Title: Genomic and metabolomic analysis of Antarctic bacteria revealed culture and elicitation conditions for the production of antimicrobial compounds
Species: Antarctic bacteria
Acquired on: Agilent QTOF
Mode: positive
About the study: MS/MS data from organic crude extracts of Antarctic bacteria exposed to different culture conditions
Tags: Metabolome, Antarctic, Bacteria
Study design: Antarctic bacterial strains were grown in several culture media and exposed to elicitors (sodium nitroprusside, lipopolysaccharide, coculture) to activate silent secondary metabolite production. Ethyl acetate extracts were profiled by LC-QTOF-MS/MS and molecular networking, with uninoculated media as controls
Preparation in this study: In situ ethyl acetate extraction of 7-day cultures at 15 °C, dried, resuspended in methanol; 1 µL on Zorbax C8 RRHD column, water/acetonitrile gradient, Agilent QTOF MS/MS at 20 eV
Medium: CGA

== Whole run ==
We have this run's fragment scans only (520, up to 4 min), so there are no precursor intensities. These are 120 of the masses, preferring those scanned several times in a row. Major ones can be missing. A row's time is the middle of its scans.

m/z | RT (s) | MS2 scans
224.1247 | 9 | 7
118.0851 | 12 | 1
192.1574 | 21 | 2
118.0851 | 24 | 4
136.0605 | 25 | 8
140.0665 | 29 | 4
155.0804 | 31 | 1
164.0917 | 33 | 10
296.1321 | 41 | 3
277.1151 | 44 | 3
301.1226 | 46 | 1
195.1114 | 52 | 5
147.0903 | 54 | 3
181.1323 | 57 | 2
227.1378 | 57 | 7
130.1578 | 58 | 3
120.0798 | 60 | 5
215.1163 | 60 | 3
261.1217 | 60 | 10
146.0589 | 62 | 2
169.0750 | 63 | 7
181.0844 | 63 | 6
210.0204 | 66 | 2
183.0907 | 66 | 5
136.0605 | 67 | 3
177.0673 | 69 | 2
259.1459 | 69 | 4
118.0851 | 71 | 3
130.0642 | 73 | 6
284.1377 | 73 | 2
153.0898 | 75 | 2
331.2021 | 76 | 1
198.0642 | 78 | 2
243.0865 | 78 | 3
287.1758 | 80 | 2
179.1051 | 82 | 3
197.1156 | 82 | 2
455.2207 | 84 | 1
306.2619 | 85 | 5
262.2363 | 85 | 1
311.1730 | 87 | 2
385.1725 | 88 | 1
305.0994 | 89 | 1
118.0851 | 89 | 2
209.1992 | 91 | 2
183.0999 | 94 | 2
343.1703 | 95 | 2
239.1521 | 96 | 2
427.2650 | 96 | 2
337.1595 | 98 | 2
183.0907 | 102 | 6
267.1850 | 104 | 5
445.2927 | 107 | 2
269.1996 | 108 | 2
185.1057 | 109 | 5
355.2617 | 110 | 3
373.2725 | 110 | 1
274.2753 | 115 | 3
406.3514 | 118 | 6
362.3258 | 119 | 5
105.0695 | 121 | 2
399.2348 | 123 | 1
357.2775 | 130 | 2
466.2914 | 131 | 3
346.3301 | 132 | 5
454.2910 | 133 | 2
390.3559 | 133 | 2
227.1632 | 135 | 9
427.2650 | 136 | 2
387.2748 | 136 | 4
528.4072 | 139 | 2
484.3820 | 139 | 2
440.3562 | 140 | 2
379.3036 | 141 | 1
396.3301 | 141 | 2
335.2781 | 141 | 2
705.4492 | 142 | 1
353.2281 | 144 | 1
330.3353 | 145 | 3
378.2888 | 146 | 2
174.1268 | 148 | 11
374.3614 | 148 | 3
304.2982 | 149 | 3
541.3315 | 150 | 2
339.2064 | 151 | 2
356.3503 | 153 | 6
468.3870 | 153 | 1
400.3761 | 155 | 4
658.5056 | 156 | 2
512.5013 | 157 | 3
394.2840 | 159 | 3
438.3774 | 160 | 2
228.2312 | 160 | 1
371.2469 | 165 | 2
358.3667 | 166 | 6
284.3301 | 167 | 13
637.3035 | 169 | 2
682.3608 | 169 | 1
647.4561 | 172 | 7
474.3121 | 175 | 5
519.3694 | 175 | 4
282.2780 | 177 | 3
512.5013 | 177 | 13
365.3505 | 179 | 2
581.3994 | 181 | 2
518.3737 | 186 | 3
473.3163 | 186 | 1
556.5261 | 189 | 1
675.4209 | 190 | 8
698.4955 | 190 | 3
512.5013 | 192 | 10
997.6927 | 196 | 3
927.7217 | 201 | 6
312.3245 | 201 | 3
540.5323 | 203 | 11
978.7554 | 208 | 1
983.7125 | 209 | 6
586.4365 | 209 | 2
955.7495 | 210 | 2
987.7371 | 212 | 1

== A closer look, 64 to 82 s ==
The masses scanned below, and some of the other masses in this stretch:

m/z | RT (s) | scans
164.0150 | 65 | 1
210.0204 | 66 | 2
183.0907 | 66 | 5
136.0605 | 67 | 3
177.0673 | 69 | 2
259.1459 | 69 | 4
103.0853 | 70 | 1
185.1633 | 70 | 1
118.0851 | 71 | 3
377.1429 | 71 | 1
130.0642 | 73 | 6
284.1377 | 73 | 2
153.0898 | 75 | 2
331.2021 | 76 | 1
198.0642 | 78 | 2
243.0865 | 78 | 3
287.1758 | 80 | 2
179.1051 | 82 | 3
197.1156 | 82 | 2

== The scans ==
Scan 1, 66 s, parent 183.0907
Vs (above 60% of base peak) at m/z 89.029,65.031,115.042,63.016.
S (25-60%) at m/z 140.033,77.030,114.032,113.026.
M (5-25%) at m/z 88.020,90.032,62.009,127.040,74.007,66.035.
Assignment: Ion formula probably C12H11N2+. A better scan would help confirm this. Some main peaks are unassigned, so the spectrum may be mixed.

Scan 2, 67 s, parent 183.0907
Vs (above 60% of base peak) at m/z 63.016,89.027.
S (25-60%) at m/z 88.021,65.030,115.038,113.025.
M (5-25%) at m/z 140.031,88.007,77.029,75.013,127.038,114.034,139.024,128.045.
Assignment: Ion formula probably C12H11N2+. A better scan would help confirm this. Some main peaks are unassigned, so the spectrum may be mixed.

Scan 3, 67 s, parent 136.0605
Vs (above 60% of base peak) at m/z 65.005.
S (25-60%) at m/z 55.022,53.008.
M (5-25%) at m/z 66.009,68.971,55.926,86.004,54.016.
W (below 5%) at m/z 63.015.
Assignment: Ion formula probably C5H6N5+. A better scan would help confirm this. Some main peaks are unassigned, so the spectrum may be mixed.

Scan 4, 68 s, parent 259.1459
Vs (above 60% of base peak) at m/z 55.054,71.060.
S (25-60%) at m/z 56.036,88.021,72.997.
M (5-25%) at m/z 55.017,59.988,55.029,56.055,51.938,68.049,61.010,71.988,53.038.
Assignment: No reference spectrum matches. Formula candidates: C12H23N2O2S+ 0.52. If right, neutral C12H22N2O2S, [M+H]+. Low-mass fragments fit 71.060 C3H7N2+, 55.054 C4H7+, 55.029 C2H3N2+, 55.017 C3H3O+.

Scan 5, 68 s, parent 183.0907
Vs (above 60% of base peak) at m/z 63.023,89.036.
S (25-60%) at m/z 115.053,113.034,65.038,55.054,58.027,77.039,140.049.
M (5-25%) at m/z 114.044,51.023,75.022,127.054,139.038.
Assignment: Tentatively Harman, Cc1nccc2c1[nH]c1ccccc12 (C12H10N2, [M+H]+).
Ranked candidates for C12H10N2 [M+H]+:
  Harman, Cc1nccc2c1[nH]c1ccccc12, p=0.51
  Marinoquinoline A, Cc1nc2ccccc2c2cc[nH]c12, p=0.03
  other, p=0.46

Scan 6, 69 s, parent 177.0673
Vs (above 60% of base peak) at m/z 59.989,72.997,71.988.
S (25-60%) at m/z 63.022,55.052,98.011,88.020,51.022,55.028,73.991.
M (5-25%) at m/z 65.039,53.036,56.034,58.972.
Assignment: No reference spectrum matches. No formula scored well. Low-mass fragments fit 65.039 C5H5+, 55.028 C2H3N2+.

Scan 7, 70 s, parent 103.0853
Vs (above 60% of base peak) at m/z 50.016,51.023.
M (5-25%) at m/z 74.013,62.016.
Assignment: Ion C4H11N2O+, likely [M+H]+ of C4H10N2O; structure open.

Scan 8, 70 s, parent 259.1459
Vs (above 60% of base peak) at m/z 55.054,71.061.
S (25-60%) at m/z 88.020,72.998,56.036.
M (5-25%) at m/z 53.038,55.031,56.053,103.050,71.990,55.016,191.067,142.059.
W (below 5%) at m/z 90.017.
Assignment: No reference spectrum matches. Formula candidates: C12H23N2O2S+ 0.49. Low-mass fragments fit 71.061 C3H7N2+, 55.054 C4H7+, 55.031 C2H3N2+.

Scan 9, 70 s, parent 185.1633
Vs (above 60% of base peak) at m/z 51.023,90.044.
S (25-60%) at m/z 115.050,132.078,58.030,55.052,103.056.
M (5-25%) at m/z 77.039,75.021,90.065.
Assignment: Ion formula probably C10H21N2O+. A better scan would help confirm this. Some main peaks are unassigned, so the spectrum may be mixed.

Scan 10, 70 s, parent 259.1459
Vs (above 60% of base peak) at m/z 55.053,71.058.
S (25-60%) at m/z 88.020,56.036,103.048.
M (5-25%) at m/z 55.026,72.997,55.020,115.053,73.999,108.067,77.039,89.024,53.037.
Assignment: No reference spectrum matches. No formula scored well. Low-mass fragments fit 77.039 C6H5+, 55.053 C4H7+.

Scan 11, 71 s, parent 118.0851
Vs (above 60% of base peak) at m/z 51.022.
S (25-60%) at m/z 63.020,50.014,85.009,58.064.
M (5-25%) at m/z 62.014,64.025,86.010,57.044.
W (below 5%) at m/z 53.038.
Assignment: Ion formula probably C5H12NO2+.

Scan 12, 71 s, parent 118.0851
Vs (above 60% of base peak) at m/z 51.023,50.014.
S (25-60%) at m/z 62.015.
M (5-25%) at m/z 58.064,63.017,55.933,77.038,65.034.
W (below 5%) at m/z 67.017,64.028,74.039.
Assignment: Ion formula probably C5H12NO2+.

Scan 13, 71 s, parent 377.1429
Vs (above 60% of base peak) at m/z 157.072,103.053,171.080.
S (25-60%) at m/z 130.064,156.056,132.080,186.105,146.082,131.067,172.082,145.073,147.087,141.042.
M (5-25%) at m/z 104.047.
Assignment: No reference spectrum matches. No formula scored well.

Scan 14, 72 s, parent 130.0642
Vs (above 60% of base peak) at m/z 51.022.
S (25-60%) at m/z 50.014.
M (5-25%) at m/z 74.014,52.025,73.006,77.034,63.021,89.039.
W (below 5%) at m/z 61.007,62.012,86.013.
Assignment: Neutral formula C9H7N ([M+H]+); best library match Quinoline, SMILES c1ccc2ncccc2c1. Compound class: Organoheterocyclic compounds / Quinolines and derivatives.

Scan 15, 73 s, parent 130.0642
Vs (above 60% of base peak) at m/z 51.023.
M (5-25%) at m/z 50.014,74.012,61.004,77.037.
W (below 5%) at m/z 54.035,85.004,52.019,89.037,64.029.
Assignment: Formula C9H7N, ion [M+H]+. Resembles Quinoline (c1ccc2ncccc2c1) but not peak for peak; possibly an isomer. (Quinolines and derivatives)

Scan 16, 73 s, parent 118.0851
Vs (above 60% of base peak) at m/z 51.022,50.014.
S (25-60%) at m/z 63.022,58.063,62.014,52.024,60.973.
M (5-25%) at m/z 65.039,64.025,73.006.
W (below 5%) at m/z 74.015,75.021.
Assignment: Ion formula probably C5H12NO2+.

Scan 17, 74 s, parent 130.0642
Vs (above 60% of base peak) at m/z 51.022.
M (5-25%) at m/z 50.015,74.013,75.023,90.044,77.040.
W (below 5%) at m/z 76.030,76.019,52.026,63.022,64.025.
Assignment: Neutral formula C9H7N ([M+H]+); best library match Quinoline, SMILES c1ccc2ncccc2c1. Class: Quinolines and derivatives.

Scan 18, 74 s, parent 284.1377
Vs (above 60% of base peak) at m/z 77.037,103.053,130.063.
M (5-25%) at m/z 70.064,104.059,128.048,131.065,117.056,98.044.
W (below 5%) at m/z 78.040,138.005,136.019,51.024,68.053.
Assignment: [M+H]+ of C16H17N3O2; probably cyclo(L-Trp-L-Pro), O=C1NC(Cc2c[nH]c3ccccc23)C(=O)N2CCCC12 or a near isomer.

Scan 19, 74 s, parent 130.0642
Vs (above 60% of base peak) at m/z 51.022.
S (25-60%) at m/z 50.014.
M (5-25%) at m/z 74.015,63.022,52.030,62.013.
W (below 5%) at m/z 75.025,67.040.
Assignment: Level 2: Quinoline | C9H7N | [M+H]+ | c1ccc2ncccc2c1. Class: Organoheterocyclic compounds > Quinolines and derivatives.

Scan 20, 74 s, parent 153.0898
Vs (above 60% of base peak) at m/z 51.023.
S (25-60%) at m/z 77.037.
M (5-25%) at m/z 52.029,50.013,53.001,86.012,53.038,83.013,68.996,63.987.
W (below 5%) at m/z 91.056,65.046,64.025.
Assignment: Ion C9H13O2+, likely [M+H]+ of C9H12O2; structure open.

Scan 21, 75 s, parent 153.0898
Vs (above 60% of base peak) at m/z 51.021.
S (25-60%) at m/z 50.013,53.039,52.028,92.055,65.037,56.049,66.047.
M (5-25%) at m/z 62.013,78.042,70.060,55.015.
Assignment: Ion C9H13O2+, likely [M+H]+ of C9H12O2; structure open.
Ranked candidates for C9H12O2 [M+H]+:
  Cumene hydroperoxide, CC(C)(OO)c1ccccc1, p=0.26
  nona-1,8-diyne-3,7-diol, C#CC(O)CCCC(O)C#C, p=0.04
  other, p=0.70

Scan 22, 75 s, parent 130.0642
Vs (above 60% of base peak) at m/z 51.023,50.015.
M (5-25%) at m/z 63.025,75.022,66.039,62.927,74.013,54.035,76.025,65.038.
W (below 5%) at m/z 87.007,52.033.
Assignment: Ion formula C9H8N+; adduct and structure open. Likely class: Quinolines and derivatives.

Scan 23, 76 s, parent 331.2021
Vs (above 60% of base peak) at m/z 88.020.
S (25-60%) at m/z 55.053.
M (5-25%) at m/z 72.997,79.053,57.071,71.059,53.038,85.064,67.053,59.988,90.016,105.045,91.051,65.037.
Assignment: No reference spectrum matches. No formula scored well. Low-mass fragments fit 71.059 C3H7N2+, 55.053 C4H7+.

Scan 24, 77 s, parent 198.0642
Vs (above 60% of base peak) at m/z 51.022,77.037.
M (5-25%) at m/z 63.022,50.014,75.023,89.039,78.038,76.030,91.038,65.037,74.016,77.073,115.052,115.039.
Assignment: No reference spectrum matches. Formula candidates: C11H8N3O+ 0.15. Low-mass fragments fit 91.038 C3H7O3+, 89.039 C7H5+.

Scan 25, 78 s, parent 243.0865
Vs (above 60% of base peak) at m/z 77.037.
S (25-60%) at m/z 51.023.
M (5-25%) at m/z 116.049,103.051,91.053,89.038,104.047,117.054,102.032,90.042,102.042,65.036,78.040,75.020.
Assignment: Formula C12H10N4O2, ion [M+H]+. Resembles lumichrome (Cc1cc2nc3[nH]c(=O)[nH]c(=O)c3nc2cc1C) but not peak for peak; possibly an isomer. (Organoheterocyclic compounds / Pteridines and derivatives)

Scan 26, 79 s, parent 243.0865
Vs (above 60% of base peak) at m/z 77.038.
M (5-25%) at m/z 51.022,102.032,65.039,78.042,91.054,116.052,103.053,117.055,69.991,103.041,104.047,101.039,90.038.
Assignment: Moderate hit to lumichrome, c1(=O)[nH]c(=O)[nH]c2nc3cc(C)c(C)cc3nc12; C12H10N4O2 as [M+H]+. The formula is firmer than the structure. (Organoheterocyclic compounds > Pteridines and derivatives)

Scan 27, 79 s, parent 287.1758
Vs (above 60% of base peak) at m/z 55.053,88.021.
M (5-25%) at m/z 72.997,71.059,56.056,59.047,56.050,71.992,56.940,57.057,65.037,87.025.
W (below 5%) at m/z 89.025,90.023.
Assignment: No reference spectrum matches. Formula candidates: C14H27N2O2S+ 0.12. Low-mass fragments fit 71.059 C3H7N2+, 59.047 C3H7O+, 56.050 C3H6N+, 55.053 C4H7+.

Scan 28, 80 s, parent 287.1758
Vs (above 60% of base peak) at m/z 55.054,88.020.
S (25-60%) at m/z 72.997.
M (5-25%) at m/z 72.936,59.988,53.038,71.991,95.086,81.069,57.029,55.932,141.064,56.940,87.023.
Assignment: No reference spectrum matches. Formula candidates: C14H27N2O2S+ 0.13. Low-mass fragments fit 95.086 C7H11+, 55.054 C4H7+.

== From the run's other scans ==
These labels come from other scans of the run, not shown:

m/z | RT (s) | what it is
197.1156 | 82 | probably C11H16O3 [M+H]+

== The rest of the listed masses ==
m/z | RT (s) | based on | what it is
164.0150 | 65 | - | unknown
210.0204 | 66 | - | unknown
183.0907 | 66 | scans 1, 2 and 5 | tentatively Harman, C12H10N2 [M+H]+
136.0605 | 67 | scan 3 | tentatively C5H6N5+ (the spectrum may be mixed)
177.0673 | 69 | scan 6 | unknown
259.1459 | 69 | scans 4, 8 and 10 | unknown
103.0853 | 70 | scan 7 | probably C4H10N2O [M+H]+
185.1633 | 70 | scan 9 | tentatively C10H21N2O+ (the spectrum may be mixed)
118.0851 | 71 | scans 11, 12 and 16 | tentatively C5H12NO2+
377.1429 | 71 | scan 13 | unknown
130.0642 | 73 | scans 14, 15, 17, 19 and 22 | putatively Quinoline, C9H7N [M+H]+
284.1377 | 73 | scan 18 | likely cyclo(L-Trp-L-Pro) or an isomer, C16H17N3O2 [M+H]+
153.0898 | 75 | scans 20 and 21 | probably C9H12O2 [M+H]+
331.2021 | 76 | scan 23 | unknown
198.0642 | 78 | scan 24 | unknown
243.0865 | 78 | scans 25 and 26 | tentatively lumichrome or an isomer, C12H10N4O2 [M+H]+
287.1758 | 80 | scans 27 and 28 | unknown
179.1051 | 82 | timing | probably [M+H-H2O]+ of the molecule that gives 197.1156 (C11H16O3)

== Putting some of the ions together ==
- At 82 s, 2 masses probably come from one molecule, C11H16O3: 197.1156 [M+H]+ and 179.1051 [M+H-H2O]+.